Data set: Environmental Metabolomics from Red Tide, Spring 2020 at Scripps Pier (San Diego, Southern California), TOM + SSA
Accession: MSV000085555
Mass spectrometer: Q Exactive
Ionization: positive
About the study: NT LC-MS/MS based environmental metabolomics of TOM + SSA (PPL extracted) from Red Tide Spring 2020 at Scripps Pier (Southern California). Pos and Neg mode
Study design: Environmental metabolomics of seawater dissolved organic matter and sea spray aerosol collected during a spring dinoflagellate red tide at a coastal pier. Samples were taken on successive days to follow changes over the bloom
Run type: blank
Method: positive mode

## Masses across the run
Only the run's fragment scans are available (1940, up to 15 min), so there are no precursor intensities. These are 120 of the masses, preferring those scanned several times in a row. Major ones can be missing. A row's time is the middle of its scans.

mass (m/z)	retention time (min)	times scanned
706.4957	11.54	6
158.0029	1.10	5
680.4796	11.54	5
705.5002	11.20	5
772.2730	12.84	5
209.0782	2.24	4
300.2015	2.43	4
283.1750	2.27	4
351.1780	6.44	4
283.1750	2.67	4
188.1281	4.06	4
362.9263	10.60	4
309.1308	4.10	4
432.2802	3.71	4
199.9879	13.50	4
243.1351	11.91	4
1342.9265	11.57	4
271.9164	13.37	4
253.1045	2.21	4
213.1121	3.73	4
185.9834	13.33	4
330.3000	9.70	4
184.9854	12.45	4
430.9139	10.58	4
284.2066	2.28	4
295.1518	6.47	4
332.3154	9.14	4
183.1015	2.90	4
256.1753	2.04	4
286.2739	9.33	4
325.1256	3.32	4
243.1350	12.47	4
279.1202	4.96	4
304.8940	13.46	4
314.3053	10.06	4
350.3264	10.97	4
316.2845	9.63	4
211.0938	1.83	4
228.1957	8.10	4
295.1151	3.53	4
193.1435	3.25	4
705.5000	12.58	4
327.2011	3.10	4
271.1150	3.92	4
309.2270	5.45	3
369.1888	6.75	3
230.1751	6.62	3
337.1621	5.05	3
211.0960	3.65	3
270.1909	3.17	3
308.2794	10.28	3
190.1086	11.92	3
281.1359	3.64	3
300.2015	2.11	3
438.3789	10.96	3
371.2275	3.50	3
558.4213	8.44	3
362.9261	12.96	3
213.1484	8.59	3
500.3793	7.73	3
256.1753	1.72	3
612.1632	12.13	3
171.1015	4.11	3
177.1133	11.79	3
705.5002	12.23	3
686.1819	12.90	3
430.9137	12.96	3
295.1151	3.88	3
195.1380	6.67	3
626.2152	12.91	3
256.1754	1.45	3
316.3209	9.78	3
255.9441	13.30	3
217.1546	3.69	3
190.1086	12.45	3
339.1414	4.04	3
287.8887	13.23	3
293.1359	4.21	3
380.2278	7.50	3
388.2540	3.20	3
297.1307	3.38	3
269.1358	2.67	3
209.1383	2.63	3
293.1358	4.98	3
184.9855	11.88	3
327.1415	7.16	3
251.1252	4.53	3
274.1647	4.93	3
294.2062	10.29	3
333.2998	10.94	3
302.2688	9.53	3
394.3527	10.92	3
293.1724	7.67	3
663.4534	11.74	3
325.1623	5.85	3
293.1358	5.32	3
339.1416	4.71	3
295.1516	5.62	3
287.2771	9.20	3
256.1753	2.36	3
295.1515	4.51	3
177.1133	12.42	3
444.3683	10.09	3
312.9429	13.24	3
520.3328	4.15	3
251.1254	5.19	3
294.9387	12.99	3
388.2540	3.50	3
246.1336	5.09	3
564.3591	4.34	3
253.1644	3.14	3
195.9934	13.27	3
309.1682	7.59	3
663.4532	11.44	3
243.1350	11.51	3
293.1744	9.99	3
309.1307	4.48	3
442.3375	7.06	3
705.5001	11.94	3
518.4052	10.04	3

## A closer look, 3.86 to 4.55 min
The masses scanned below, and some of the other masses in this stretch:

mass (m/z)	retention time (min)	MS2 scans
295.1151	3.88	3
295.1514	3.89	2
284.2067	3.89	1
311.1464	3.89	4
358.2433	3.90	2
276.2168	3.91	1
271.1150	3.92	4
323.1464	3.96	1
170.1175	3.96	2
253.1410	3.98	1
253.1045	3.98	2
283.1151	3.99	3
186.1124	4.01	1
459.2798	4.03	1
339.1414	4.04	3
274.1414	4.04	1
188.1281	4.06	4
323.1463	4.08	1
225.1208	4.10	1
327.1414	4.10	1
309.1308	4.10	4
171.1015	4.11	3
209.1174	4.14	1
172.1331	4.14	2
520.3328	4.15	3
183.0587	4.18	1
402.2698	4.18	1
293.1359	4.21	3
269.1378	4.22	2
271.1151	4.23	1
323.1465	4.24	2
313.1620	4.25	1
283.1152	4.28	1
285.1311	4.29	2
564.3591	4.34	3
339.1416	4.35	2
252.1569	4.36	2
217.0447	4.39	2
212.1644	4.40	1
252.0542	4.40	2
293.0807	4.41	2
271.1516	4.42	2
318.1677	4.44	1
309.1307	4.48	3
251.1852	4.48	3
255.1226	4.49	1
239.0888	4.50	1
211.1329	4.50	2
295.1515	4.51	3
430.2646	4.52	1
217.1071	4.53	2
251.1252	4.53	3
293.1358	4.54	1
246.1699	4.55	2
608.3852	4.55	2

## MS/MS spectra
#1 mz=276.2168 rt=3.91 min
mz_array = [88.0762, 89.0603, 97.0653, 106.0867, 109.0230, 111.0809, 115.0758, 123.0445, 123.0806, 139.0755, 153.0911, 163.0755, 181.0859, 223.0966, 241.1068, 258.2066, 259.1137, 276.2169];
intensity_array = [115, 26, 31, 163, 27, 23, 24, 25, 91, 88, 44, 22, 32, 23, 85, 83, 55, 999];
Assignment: Tentative composition C14H30NO4+.
Assigned peaks: m/z 88.0762 C4H10NO+ | m/z 97.0653 C6H9O+ | m/z 106.0867 C4H12NO2+ | m/z 111.0809 C7H11O+ | m/z 115.0758 C6H11O2+ | m/z 123.0445 C7H7O2+ | m/z 123.0806 C8H11O+ | m/z 139.0755 C8H11O2+ | m/z 258.2066 C14H28NO3+ loss of H2O | m/z 276.2169 C14H30NO4+ (precursor)

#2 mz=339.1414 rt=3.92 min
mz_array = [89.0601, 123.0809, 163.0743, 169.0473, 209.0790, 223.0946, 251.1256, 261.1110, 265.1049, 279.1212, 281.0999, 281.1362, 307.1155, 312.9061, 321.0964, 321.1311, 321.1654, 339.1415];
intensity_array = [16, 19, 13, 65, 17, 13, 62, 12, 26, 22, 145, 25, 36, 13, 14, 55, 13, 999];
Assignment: The ion is C15H24NaO7+.
Assigned peaks: m/z 89.0601 C4H9O2+ | m/z 123.0809 C8H11O+ | m/z 163.0743 C8H12NaO2+ | m/z 169.0473 C6H10NaO4+ | m/z 209.0790 C9H14NaO4+ | m/z 223.0946 C10H16NaO4+ | m/z 251.1256 C12H20NaO4+ loss of C3H4O3 | m/z 261.1110 C13H18NaO4+ loss of C2H6O3 | m/z 265.1049 C12H18NaO5+ loss of C3H6O2 | m/z 279.1212 C13H20NaO5+ loss of C2H4O2 | m/z 281.0999 C12H18NaO6+ loss of C3H6O | m/z 281.1362 C13H22NaO5+ loss of C2H2O2 | m/z 307.1155 C14H20NaO6+ loss of CH4O | m/z 321.1311 C15H22NaO6+ loss of H2O | m/z 339.1415 C15H24NaO7+ (precursor)

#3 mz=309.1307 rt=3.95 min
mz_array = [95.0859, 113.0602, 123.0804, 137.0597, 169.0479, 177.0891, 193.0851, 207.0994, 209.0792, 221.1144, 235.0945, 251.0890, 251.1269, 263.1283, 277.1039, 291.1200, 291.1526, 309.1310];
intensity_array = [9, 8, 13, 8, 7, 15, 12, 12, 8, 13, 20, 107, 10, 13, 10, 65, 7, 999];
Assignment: Likely formula C14H22O6 ([M+Na]+, ion C14H22NaO6+).
Assigned peaks: m/z 95.0859 C7H11+ | m/z 113.0602 C6H9O2+ | m/z 123.0804 C8H11O+ | m/z 137.0597 C8H9O2+ | m/z 169.0479 C6H10NaO4+ | m/z 177.0891 C9H14NaO2+ | m/z 193.0851 C9H14NaO3+ | m/z 207.0994 C10H16NaO3+ | m/z 209.0792 C9H14NaO4+ | m/z 235.0945 C11H16NaO4+ loss of C3H6O2 | m/z 251.0890 C11H16NaO5+ loss of C3H6O | m/z 251.1269 C12H20NaO4+ loss of C2H2O2 | m/z 309.1310 C14H22NaO6+ (precursor)

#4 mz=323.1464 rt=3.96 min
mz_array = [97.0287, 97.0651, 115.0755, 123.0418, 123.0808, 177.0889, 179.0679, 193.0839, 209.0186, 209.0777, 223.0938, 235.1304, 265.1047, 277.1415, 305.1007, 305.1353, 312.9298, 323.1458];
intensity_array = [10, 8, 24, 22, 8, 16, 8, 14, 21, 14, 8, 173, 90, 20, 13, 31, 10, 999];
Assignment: Likely formula C15H24O6 ([M+Na]+, ion C15H24NaO6+).
Assigned peaks: m/z 97.0287 C5H5O2+ | m/z 97.0651 C6H9O+ | m/z 115.0755 C6H11O2+ | m/z 123.0418 C5H8NaO2+ | m/z 123.0808 C8H11O+ | m/z 177.0889 C9H14NaO2+ | m/z 179.0679 C8H12NaO3+ | m/z 193.0839 C9H14NaO3+ | m/z 235.1304 C12H20NaO3+ loss of C3H4O3 | m/z 265.1047 C12H18NaO5+ loss of C3H6O | m/z 277.1415 C14H22NaO4+ loss of CH2O2 | m/z 323.1458 C15H24NaO6+ (precursor)

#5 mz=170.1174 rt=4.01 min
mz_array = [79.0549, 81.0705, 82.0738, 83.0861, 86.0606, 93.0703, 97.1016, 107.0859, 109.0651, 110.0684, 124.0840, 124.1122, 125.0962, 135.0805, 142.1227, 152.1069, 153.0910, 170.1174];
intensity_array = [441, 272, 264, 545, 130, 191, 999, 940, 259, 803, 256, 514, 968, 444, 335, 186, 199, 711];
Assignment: The ion is C9H16NO2+.
Assigned peaks: m/z 79.0549 C6H7+ loss of C3H9NO2 | m/z 81.0705 C6H9+ loss of C3H7NO2 | m/z 83.0861 C6H11+ loss of C3H5NO2 | m/z 86.0606 C4H8NO+ loss of C5H8O | m/z 93.0703 C7H9+ loss of C2H7NO2 | m/z 97.1016 C7H13+ loss of C2H3NO2 | m/z 107.0859 C8H11+ loss of CH5NO2 | m/z 109.0651 C7H9O+ loss of C2H7NO | m/z 124.1122 C8H14N+ loss of CH2O2 | m/z 125.0962 C8H13O+ loss of CH3NO | m/z 135.0805 C9H11O+ loss of H2O + NH3 | m/z 142.1227 C8H16NO+ loss of CO | m/z 152.1069 C9H14NO+ loss of H2O | m/z 153.0910 C9H13O2+ loss of NH3 | m/z 170.1174 C9H16NO2+ (precursor)

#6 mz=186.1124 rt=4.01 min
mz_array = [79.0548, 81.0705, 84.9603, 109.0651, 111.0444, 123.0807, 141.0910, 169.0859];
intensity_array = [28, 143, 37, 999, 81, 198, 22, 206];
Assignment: The ion is C9H16NO3+.
Assigned peaks: m/z 81.0705 C6H9+ | m/z 109.0651 C7H9O+ loss of C2H7NO2 | m/z 111.0444 C6H7O2+ loss of C3H9NO | m/z 123.0807 C8H11O+ loss of CH5NO2 | m/z 169.0859 C9H13O3+ loss of NH3

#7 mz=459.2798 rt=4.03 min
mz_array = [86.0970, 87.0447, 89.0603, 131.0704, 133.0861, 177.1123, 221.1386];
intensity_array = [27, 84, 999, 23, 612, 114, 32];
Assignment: The ion is C20H43O11+. Likely class: Organooxygen compounds.
Assigned peaks: m/z 87.0447 C4H7O2+ | m/z 89.0603 C4H9O2+ | m/z 133.0861 C6H13O3+ | m/z 177.1123 C8H17O4+

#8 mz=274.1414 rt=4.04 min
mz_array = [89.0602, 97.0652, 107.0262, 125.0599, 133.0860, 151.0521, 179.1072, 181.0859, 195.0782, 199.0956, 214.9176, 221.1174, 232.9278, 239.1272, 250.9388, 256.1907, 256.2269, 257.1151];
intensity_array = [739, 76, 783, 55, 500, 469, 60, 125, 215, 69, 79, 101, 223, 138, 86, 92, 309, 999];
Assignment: Tentatively 2-[2-[2-[2-(2-chloroethoxy)ethoxy]ethoxy]ethoxy]ethanol, OCCOCCOCCOCCOCCCl (C10H21ClO5, [M+NH4]+).
Ranked candidates for C10H21ClO5 [M+NH4]+: 2-[2-[2-[2-(2-chloroethoxy)ethoxy]ethoxy]ethoxy]ethanol, OCCOCCOCCOCCOCCCl 69% | other 31%
Assigned peaks: m/z 89.0602 C4H9O2+ | m/z 97.0652 C6H9O+ | m/z 107.0262 C4H8ClO+ | m/z 125.0599 C7H9O2+ | m/z 133.0860 C6H13O3+ | m/z 195.0782 C8H16ClO3+ | m/z 257.1151 C10H22ClO5+ loss of NH3

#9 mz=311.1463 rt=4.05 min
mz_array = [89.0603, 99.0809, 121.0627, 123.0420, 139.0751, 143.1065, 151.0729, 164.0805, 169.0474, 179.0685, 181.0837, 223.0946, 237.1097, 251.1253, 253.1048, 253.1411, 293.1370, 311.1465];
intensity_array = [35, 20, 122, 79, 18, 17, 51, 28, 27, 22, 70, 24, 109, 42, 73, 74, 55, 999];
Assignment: Likely formula C14H24O6 ([M+Na]+, ion C14H24NaO6+).
Assigned peaks: m/z 89.0603 C4H9O2+ | m/z 99.0809 C6H11O+ | m/z 121.0627 C6H10NaO+ | m/z 123.0420 C5H8NaO2+ | m/z 139.0751 C8H11O2+ | m/z 143.1065 C8H15O2+ | m/z 151.0729 C7H12NaO2+ | m/z 169.0474 C6H10NaO4+ | m/z 179.0685 C8H12NaO3+ | m/z 181.0837 C8H14NaO3+ | m/z 223.0946 C10H16NaO4+ loss of C4H8O2 | m/z 237.1097 C11H18NaO4+ loss of C3H6O2 | m/z 251.1253 C12H20NaO4+ loss of C2H4O2 | m/z 253.1048 C11H18NaO5+ loss of C3H6O | m/z 253.1411 C12H22NaO4+ loss of C2H2O2 | m/z 293.1370 C14H22NaO5+ loss of H2O | m/z 311.1465 C14H24NaO6+ (precursor)

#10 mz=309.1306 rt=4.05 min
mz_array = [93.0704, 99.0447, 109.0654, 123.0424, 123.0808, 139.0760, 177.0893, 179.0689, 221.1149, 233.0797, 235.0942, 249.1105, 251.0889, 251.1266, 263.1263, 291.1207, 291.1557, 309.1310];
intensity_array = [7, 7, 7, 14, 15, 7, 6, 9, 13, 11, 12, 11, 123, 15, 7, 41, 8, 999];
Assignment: Likely formula C14H22O6 ([M+Na]+, ion C14H22NaO6+).
Assigned peaks: m/z 93.0704 C7H9+ | m/z 99.0447 C5H7O2+ | m/z 109.0654 C7H9O+ | m/z 123.0424 C5H8NaO2+ | m/z 123.0808 C8H11O+ | m/z 139.0760 C8H11O2+ | m/z 177.0893 C9H14NaO2+ | m/z 179.0689 C8H12NaO3+ | m/z 221.1149 C11H18NaO3+ loss of C3H4O3 | m/z 233.0797 C11H14NaO4+ loss of C3H8O2 | m/z 235.0942 C11H16NaO4+ loss of C3H6O2 | m/z 249.1105 C12H18NaO4+ loss of C2H4O2 | m/z 251.0889 C11H16NaO5+ loss of C3H6O | m/z 251.1266 C12H20NaO4+ loss of C2H2O2 | m/z 263.1263 C13H20NaO4+ loss of CH2O2 | m/z 291.1207 C14H20NaO5+ loss of H2O | m/z 309.1310 C14H22NaO6+ (precursor)

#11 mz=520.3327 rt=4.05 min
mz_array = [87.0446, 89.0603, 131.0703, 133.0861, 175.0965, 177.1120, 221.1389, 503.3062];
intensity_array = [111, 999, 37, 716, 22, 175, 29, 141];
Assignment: Neutral formula C22H46O12 ([M+NH4]+); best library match undecaethylene glycol, SMILES C(COCCOCCOCCOCCOCCO)OCCOCCOCCOCCOCCO. Stereochemistry is not determined.
Assigned peaks: m/z 87.0446 C4H7O2+ | m/z 89.0603 C4H9O2+ | m/z 131.0703 C6H11O3+ | m/z 133.0861 C6H13O3+ | m/z 175.0965 C8H15O4+ | m/z 177.1120 C8H17O4+ | m/z 221.1389 C10H21O5+ | m/z 503.3062 C22H47O12+ loss of NH3

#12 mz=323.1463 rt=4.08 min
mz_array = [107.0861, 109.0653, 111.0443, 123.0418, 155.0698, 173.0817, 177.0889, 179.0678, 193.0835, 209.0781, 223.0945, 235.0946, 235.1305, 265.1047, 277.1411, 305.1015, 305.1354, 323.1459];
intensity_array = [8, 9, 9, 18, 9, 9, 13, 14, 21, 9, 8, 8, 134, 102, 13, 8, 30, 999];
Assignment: Likely formula C15H24O6 ([M+Na]+, ion C15H24NaO6+).
Assigned peaks: m/z 107.0861 C8H11+ | m/z 109.0653 C7H9O+ | m/z 111.0443 C6H7O2+ | m/z 123.0418 C5H8NaO2+ | m/z 155.0698 C8H11O3+ | m/z 173.0817 C8H13O4+ | m/z 177.0889 C9H14NaO2+ | m/z 179.0678 C8H12NaO3+ | m/z 193.0835 C9H14NaO3+ | m/z 223.0945 C10H16NaO4+ | m/z 235.0946 C11H16NaO4+ loss of C4H8O2 | m/z 235.1305 C12H20NaO3+ loss of C3H4O3 | m/z 265.1047 C12H18NaO5+ loss of C3H6O | m/z 277.1411 C14H22NaO4+ loss of CH2O2 | m/z 323.1459 C15H24NaO6+ (precursor)

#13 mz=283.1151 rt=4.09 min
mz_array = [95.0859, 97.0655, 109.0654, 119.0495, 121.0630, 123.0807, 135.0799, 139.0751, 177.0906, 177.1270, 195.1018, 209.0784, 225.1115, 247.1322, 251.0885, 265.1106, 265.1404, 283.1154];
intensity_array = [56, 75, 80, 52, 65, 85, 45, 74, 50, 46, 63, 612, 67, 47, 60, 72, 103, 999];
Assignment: Likely formula C12H20O6 ([M+Na]+, ion C12H20NaO6+).
Ranked candidates for C12H20O6 [M+Na]+: 1,2,3-tripropanoylglycerol, CCC(=O)OCC(COC(=O)CC)OC(=O)CC 39% | Cinbotolide D, CC1C(=O)OC(C)(C2OC(C)(O)C(O)C2C)C1O 3% | other 58%
Assigned peaks: m/z 95.0859 C7H11+ | m/z 97.0655 C6H9O+ | m/z 109.0654 C7H9O+ | m/z 119.0495 C8H7O+ | m/z 121.0630 C6H10NaO+ | m/z 123.0807 C8H11O+ | m/z 135.0799 C9H11O+ | m/z 139.0751 C8H11O2+ | m/z 177.0906 C11H13O2+ | m/z 195.1018 C11H15O3+ | m/z 209.0784 C9H14NaO4+ loss of C3H6O2 | m/z 283.1154 C12H20NaO6+ (precursor)

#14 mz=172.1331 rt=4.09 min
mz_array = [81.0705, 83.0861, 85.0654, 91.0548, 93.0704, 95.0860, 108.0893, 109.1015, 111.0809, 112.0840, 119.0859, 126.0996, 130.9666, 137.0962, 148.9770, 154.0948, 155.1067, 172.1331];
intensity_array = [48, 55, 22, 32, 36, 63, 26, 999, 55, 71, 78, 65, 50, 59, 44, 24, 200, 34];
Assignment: Likely formula C9H14O2 ([M+NH4]+, ion C9H18NO2+).
Assigned peaks: m/z 81.0705 C6H9+ loss of C3H9NO2 | m/z 83.0861 C6H11+ loss of C3H7NO2 | m/z 95.0860 C7H11+ loss of C2H7NO2 | m/z 109.1015 C8H13+ loss of CH5NO2 | m/z 111.0809 C7H11O+ loss of C2H7NO | m/z 119.0859 C9H11+ loss of 2 H2O + NH3 | m/z 137.0962 C9H13O+ loss of H2O + NH3 | m/z 155.1067 C9H15O2+ loss of NH3 | m/z 172.1331 C9H18NO2+ (precursor)

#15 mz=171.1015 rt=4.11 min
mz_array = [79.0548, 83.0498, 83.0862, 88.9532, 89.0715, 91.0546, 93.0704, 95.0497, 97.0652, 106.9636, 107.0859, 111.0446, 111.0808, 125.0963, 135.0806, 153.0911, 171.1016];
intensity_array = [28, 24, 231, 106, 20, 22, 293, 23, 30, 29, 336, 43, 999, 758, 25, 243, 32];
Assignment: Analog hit: 3-phenyllactic acid | O=C(O)C(O)Cc1ccccc1 | [M+H]+ | delta +4.0313 | +H4. Formula C9H14O3, [M+H]+. Reads as four more hydrogens. The scaffold is a hypothesis.
Assigned peaks: m/z 79.0548 C6H7+ loss of C3H8O3 | m/z 83.0862 C6H11+ loss of C3H4O3 | m/z 91.0546 C7H7+ | m/z 93.0704 C7H9+ loss of C2H6O3 | m/z 107.0859 C8H11+ loss of CH2O2 + H2O | m/z 111.0808 C7H11O+ loss of C2H4O2 | m/z 125.0963 C8H13O+ loss of CH2O2 | m/z 135.0806 C9H11O+ loss of 2 H2O | m/z 153.0911 C9H13O2+ loss of H2O | m/z 171.1016 C9H15O3+ (precursor)

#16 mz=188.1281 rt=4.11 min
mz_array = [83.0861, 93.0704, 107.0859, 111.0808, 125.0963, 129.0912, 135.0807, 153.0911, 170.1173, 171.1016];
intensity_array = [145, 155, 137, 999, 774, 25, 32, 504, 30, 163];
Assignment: Appears at about the same time as scan 15, and the two masses fit one molecule, C9H14O3, as [M+H]+ there and [M+NH4]+ here. The ion is then C9H18NO3+.
Assigned peaks: m/z 83.0861 C6H11+ | m/z 93.0704 C7H9+ | m/z 107.0859 C8H11+ | m/z 111.0808 C7H11O+ loss of C2H7NO2 | m/z 125.0963 C8H13O+ loss of CH5NO2 | m/z 153.0911 C9H13O2+ loss of H2O + NH3 | m/z 171.1016 C9H15O3+ loss of NH3

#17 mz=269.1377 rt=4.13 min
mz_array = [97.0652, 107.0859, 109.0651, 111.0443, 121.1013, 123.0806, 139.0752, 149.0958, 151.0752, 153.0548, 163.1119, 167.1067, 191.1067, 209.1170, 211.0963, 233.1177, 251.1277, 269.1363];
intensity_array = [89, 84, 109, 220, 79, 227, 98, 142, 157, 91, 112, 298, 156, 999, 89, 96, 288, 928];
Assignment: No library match. No formula scored well. Losses from the precursor: H2O to 251.1277, C2H4O2 to 209.1170, C6H10O4 to 123.0806. Fragments with one fitting formula: 163.1119 C11H15O+, 153.0548 C8H9O3+, 123.0806 C8H11O+, 121.1013 C9H13+, 111.0443 C6H7O2+, 109.0651 C7H9O+, 107.0859 C8H11+, 97.0652 C6H9O+.

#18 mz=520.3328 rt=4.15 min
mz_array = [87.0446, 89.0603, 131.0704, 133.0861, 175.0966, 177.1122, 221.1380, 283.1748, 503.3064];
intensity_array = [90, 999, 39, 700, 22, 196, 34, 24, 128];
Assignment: Putatively undecaethylene glycol (C22H46O12, [M+NH4]+): OCCOCCOCCOCCOCCOCCOCCOCCOCCOCCOCCO. Compound class: Organic oxygen compounds / Organooxygen compounds.
Assigned peaks: m/z 87.0446 C4H7O2+ | m/z 89.0603 C4H9O2+ | m/z 131.0704 C6H11O3+ | m/z 133.0861 C6H13O3+ | m/z 175.0966 C8H15O4+ | m/z 177.1122 C8H17O4+ | m/z 503.3064 C22H47O12+ loss of NH3

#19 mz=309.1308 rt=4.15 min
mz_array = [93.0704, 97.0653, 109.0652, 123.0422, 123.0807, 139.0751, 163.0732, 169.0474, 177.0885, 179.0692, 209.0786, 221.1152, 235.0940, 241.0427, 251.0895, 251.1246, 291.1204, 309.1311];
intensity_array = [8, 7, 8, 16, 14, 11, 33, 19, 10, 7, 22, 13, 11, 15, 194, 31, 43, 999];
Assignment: Likely formula C14H22O6 ([M+Na]+, ion C14H22NaO6+).
Assigned peaks: m/z 93.0704 C7H9+ | m/z 109.0652 C7H9O+ | m/z 123.0422 C5H8NaO2+ | m/z 123.0807 C8H11O+ | m/z 139.0751 C8H11O2+ | m/z 163.0732 C8H12NaO2+ | m/z 169.0474 C6H10NaO4+ | m/z 177.0885 C9H14NaO2+ | m/z 209.0786 C9H14NaO4+ | m/z 221.1152 C11H18NaO3+ loss of C3H4O3 | m/z 235.0940 C11H16NaO4+ loss of C3H6O2 | m/z 251.0895 C11H16NaO5+ loss of C3H6O | m/z 291.1204 C14H20NaO5+ loss of H2O | m/z 309.1311 C14H22NaO6+ (precursor)

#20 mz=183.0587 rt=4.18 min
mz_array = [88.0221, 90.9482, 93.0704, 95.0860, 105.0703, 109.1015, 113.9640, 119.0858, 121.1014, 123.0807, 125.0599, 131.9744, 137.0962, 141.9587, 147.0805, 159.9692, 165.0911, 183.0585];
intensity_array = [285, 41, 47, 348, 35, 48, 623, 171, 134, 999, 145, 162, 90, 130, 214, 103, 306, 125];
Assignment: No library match. No formula scored well. Fragments with one fitting formula: 147.0805 C10H11O+, 123.0807 C8H11O+, 119.0858 C9H11+, 95.0860 C7H11+.

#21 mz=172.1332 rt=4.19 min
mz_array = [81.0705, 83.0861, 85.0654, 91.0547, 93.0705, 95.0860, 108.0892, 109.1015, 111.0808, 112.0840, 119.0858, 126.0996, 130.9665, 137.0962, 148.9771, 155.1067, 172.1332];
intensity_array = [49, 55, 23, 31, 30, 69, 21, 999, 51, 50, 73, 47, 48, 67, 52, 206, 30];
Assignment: Likely formula C9H14O2 ([M+NH4]+, ion C9H18NO2+).
Assigned peaks: m/z 81.0705 C6H9+ loss of C3H9NO2 | m/z 83.0861 C6H11+ loss of C3H7NO2 | m/z 95.0860 C7H11+ loss of C2H7NO2 | m/z 109.1015 C8H13+ loss of CH5NO2 | m/z 111.0808 C7H11O+ loss of C2H7NO | m/z 119.0858 C9H11+ loss of 2 H2O + NH3 | m/z 137.0962 C9H13O+ loss of H2O + NH3 | m/z 155.1067 C9H15O2+ loss of NH3 | m/z 172.1332 C9H18NO2+ (precursor)

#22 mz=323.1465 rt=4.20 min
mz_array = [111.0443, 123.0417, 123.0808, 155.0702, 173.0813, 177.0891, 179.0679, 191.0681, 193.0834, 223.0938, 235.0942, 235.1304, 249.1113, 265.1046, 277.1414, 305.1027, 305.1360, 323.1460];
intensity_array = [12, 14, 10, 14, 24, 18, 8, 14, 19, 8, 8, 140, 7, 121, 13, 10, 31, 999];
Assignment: Likely formula C15H24O6 ([M+Na]+, ion C15H24NaO6+).
Assigned peaks: m/z 111.0443 C6H7O2+ | m/z 123.0417 C5H8NaO2+ | m/z 123.0808 C8H11O+ | m/z 155.0702 C8H11O3+ | m/z 173.0813 C8H13O4+ | m/z 177.0891 C9H14NaO2+ | m/z 179.0679 C8H12NaO3+ | m/z 191.0681 C9H12NaO3+ | m/z 193.0834 C9H14NaO3+ | m/z 235.0942 C11H16NaO4+ loss of C4H8O2 | m/z 235.1304 C12H20NaO3+ loss of C3H4O3 | m/z 249.1113 C12H18NaO4+ loss of C3H6O2 | m/z 265.1046 C12H18NaO5+ loss of C3H6O | m/z 277.1414 C14H22NaO4+ loss of CH2O2 | m/z 305.1360 C15H22NaO5+ loss of H2O | m/z 323.1460 C15H24NaO6+ (precursor)

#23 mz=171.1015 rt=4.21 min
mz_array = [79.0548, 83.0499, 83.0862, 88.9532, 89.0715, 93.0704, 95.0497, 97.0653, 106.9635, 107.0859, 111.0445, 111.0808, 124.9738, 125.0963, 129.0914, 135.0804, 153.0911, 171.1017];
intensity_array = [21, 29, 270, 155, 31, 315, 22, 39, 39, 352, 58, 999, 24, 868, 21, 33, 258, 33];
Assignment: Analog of 3-phenyllactic acid (O=C(O)C(O)Cc1ccccc1); mass difference +4.0313, +H4. That gives C9H14O3 ([M+H]+). Reads as four more hydrogens. Treat the relationship as a lead only.
Assigned peaks: m/z 79.0548 C6H7+ loss of C3H8O3 | m/z 83.0862 C6H11+ loss of C3H4O3 | m/z 93.0704 C7H9+ loss of C2H6O3 | m/z 107.0859 C8H11+ loss of CH2O2 + H2O | m/z 111.0808 C7H11O+ loss of C2H4O2 | m/z 125.0963 C8H13O+ loss of CH2O2 | m/z 135.0804 C9H11O+ loss of 2 H2O | m/z 153.0911 C9H13O2+ loss of H2O | m/z 171.1017 C9H15O3+ (precursor)

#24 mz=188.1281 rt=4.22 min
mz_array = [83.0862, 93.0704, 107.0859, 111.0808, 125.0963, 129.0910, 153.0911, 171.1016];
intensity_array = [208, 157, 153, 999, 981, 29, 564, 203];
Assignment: Elutes with scan 15, and the two masses fit one molecule, C9H14O3, as [M+H]+ there and [M+NH4]+ here. The ion is then C9H18NO3+.
Assigned peaks: m/z 83.0862 C6H11+ | m/z 93.0704 C7H9+ | m/z 107.0859 C8H11+ | m/z 111.0808 C7H11O+ loss of C2H7NO2 | m/z 125.0963 C8H13O+ loss of CH5NO2 | m/z 153.0911 C9H13O2+ loss of H2O + NH3 | m/z 171.1016 C9H15O3+ loss of NH3

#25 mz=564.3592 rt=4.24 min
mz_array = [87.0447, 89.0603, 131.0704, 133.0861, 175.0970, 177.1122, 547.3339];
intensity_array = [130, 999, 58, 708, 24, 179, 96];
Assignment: Level 2: dodecaethylene glycol | C24H50O13 | [M+NH4]+ | OCCOCCOCCOCCOCCOCCOCCOCCOCCOCCOCCOCCO Regioisomers cannot be ruled out by MS2. Compound class: Organic oxygen compounds / Organooxygen compounds.
Assigned peaks: m/z 87.0447 C4H7O2+ | m/z 89.0603 C4H9O2+ | m/z 131.0704 C6H11O3+ | m/z 133.0861 C6H13O3+ | m/z 175.0970 C8H15O4+ | m/z 177.1122 C8H17O4+ | m/z 547.3339 C24H51O13+ loss of NH3

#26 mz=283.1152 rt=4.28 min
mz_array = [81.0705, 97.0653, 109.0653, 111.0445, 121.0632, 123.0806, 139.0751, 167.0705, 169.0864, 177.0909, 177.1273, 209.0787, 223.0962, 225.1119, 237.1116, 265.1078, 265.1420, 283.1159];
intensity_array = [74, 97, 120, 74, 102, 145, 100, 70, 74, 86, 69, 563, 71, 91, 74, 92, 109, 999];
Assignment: Likely formula C12H20O6 ([M+Na]+, ion C12H20NaO6+).
Assigned peaks: m/z 81.0705 C6H9+ | m/z 97.0653 C6H9O+ | m/z 109.0653 C7H9O+ | m/z 111.0445 C6H7O2+ | m/z 121.0632 C6H10NaO+ | m/z 123.0806 C8H11O+ | m/z 139.0751 C8H11O2+ | m/z 167.0705 C9H11O3+ | m/z 169.0864 C9H13O3+ | m/z 177.0909 C11H13O2+ | m/z 209.0787 C9H14NaO4+ loss of C3H6O2 | m/z 225.1119 C12H17O4+ | m/z 283.1159 C12H20NaO6+ (precursor)

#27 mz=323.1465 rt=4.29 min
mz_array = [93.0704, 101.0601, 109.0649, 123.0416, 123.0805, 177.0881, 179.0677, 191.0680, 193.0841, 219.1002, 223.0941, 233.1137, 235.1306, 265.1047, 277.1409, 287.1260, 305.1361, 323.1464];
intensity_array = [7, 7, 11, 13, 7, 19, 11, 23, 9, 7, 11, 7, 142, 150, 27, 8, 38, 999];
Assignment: Likely formula C15H24O6 ([M+Na]+, ion C15H24NaO6+).
Assigned peaks: m/z 93.0704 C7H9+ | m/z 101.0601 C5H9O2+ | m/z 109.0649 C7H9O+ | m/z 123.0416 C5H8NaO2+ | m/z 123.0805 C8H11O+ | m/z 179.0677 C8H12NaO3+ | m/z 191.0680 C9H12NaO3+ | m/z 193.0841 C9H14NaO3+ | m/z 219.1002 C11H16NaO3+ | m/z 223.0941 C10H16NaO4+ | m/z 235.1306 C12H20NaO3+ loss of C3H4O3 | m/z 265.1047 C12H18NaO5+ loss of C3H6O | m/z 305.1361 C15H22NaO5+ loss of H2O | m/z 323.1464 C15H24NaO6+ (precursor)

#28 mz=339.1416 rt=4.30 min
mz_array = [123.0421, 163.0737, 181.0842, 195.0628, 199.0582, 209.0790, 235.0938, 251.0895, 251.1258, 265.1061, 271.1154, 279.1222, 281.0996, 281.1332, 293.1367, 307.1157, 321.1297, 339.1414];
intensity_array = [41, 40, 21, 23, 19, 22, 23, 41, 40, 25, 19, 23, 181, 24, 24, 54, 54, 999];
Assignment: Likely formula C15H24O7 ([M+Na]+, ion C15H24NaO7+).
Assigned peaks: m/z 123.0421 C5H8NaO2+ | m/z 163.0737 C8H12NaO2+ | m/z 181.0842 C8H14NaO3+ | m/z 195.0628 C8H12NaO4+ | m/z 199.0582 C7H12NaO5+ | m/z 209.0790 C9H14NaO4+ | m/z 251.0895 C11H16NaO5+ loss of C4H8O2 | m/z 251.1258 C12H20NaO4+ loss of C3H4O3 | m/z 265.1061 C12H18NaO5+ loss of C3H6O2 | m/z 271.1154 C11H20NaO6+ loss of C4H4O | m/z 279.1222 C13H20NaO5+ loss of C2H4O2 | m/z 281.0996 C12H18NaO6+ loss of C3H6O | m/z 293.1367 C14H22NaO5+ loss of CH2O2 | m/z 307.1157 C14H20NaO6+ loss of CH4O | m/z 339.1414 C15H24NaO7+ (precursor)

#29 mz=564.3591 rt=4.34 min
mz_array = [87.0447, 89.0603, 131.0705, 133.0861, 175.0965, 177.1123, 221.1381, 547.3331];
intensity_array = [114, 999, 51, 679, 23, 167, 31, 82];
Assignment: Putatively dodecaethylene glycol (C24H50O13, [M+NH4]+): OCCOCCOCCOCCOCCOCCOCCOCCOCCOCCOCCOCCO.
Assigned peaks: m/z 87.0447 C4H7O2+ | m/z 89.0603 C4H9O2+ | m/z 131.0705 C6H11O3+ | m/z 133.0861 C6H13O3+ | m/z 175.0965 C8H15O4+ | m/z 177.1123 C8H17O4+ | m/z 221.1381 C10H21O5+ | m/z 547.3331 C24H51O13+ loss of NH3

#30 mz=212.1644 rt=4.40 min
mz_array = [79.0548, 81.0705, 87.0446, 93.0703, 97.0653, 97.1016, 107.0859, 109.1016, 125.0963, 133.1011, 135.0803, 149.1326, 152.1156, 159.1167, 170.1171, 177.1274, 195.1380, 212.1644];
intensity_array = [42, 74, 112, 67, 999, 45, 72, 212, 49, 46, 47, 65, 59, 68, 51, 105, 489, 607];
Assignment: The ion is C12H22NO2+.
Assigned peaks: m/z 79.0548 C6H7+ | m/z 81.0705 C6H9+ | m/z 87.0446 C4H7O2+ | m/z 93.0703 C7H9+ | m/z 97.0653 C6H9O+ | m/z 97.1016 C7H13+ | m/z 107.0859 C8H11+ | m/z 109.1016 C8H13+ | m/z 125.0963 C8H13O+ loss of C4H9NO | m/z 133.1011 C10H13+ | m/z 135.0803 C9H11O+ | m/z 149.1326 C11H17+ loss of CH5NO2 | m/z 159.1167 C12H15+ loss of 2 H2O + NH3 | m/z 170.1171 C9H16NO2+ loss of C3H6 | m/z 177.1274 C12H17O+ loss of H2O + NH3 | m/z 195.1380 C12H19O2+ loss of NH3 | m/z 212.1644 C12H22NO2+ (precursor)

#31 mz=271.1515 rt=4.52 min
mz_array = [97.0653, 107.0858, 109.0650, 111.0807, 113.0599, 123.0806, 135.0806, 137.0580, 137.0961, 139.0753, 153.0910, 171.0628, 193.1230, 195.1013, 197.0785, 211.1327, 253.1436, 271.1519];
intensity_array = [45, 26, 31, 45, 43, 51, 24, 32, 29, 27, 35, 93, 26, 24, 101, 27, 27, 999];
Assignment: Likely formula C12H24O5 ([M+Na]+, ion C12H24NaO5+). This scan alone may not settle the call.
Assigned peaks: m/z 97.0653 C6H9O+ | m/z 107.0858 C8H11+ | m/z 109.0650 C7H9O+ | m/z 111.0807 C7H11O+ | m/z 113.0599 C6H9O2+ | m/z 123.0806 C8H11O+ | m/z 135.0806 C9H11O+ | m/z 137.0580 C6H10NaO2+ | m/z 137.0961 C9H13O+ | m/z 139.0753 C8H11O2+ | m/z 153.0910 C9H13O2+ | m/z 171.0628 C6H12NaO4+ | m/z 193.1230 C12H17O2+ | m/z 197.0785 C8H14NaO4+ loss of C4H10O | m/z 211.1327 C12H19O3+ | m/z 271.1519 C12H24NaO5+ (precursor)

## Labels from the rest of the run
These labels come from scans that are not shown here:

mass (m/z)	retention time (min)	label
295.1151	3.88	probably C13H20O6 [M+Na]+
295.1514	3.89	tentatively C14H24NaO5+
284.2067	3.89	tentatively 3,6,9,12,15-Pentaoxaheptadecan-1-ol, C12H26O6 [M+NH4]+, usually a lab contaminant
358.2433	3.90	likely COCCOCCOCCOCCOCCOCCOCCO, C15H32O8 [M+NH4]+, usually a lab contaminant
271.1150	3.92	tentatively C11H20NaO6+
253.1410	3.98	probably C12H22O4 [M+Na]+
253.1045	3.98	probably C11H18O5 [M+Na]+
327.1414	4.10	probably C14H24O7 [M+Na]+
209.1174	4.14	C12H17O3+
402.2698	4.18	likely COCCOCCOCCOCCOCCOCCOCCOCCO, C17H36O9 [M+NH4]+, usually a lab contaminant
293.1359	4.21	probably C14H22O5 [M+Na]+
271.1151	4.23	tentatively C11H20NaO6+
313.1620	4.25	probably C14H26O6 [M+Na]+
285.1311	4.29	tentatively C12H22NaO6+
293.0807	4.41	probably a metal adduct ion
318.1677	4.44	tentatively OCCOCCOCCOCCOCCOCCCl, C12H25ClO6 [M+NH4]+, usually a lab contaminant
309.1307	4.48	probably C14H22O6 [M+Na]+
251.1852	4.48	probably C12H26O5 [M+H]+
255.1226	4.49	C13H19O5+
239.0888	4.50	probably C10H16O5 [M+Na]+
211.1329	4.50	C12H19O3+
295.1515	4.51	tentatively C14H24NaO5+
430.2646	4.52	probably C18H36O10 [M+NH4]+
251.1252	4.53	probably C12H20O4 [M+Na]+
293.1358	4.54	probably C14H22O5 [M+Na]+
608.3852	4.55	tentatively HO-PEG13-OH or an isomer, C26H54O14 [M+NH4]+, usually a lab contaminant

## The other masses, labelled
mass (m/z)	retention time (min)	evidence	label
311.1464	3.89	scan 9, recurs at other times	probably C14H24O6 [M+Na]+ (perhaps background, or a peak's tail)
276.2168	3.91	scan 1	tentatively C14H30NO4+
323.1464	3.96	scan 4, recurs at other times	probably C15H24O6 [M+Na]+ (perhaps background, or a peak's tail)
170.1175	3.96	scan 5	C9H16NO2+
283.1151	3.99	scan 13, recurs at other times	probably C12H20O6 [M+Na]+ (perhaps background, or a peak's tail)
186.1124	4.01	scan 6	C9H16NO3+
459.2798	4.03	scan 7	C20H43O11+
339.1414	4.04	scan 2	C15H24NaO7+
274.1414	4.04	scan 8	tentatively 2-[2-[2-[2-(2-chloroethoxy)ethoxy]ethoxy]ethoxy]ethanol, C10H21ClO5 [M+NH4]+, usually a lab contaminant
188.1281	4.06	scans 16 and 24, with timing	probably [M+NH4]+ of the molecule that gives 171.1015 (C9H14O3)
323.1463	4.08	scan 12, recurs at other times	probably C15H24O6 [M+Na]+ (perhaps background, or a peak's tail)
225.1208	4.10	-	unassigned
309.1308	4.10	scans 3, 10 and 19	probably C14H22O6 [M+Na]+
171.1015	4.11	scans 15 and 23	probably C9H14O3 [M+H]+
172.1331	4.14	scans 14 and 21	probably C9H14O2 [M+NH4]+
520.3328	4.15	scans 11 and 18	putatively undecaethylene glycol, C22H46O12 [M+NH4]+, usually a lab contaminant
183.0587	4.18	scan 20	unassigned
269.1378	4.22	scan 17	unassigned
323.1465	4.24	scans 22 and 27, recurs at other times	probably C15H24O6 [M+Na]+ (perhaps background, or a peak's tail)
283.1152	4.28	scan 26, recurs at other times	probably C12H20O6 [M+Na]+ (perhaps background, or a peak's tail)
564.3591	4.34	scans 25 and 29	putatively dodecaethylene glycol, C24H50O13 [M+NH4]+, usually a lab contaminant
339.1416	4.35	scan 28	probably C15H24O7 [M+Na]+
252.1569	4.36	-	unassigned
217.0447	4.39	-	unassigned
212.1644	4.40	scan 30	C12H22NO2+
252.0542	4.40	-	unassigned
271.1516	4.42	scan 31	probably C12H24O5 [M+Na]+
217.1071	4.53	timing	probably [M+H]+ of the molecule that gives 239.0888 (C10H16O5)
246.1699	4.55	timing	probably [M+NH4]+ of the molecule that gives 251.1252 (C12H20O4)

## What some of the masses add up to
- At 4.11 min, 2 masses probably come from one molecule, C9H14O3: 171.1015 [M+H]+ and 188.1281 [M+NH4]+.
- At 4.50 min, 2 masses probably come from one molecule, C10H16O5: 239.0888 [M+Na]+ and 217.1071 [M+H]+.
- At 4.53 min, 2 masses probably come from one molecule, C12H20O4: 251.1252 [M+Na]+ and 246.1699 [M+NH4]+.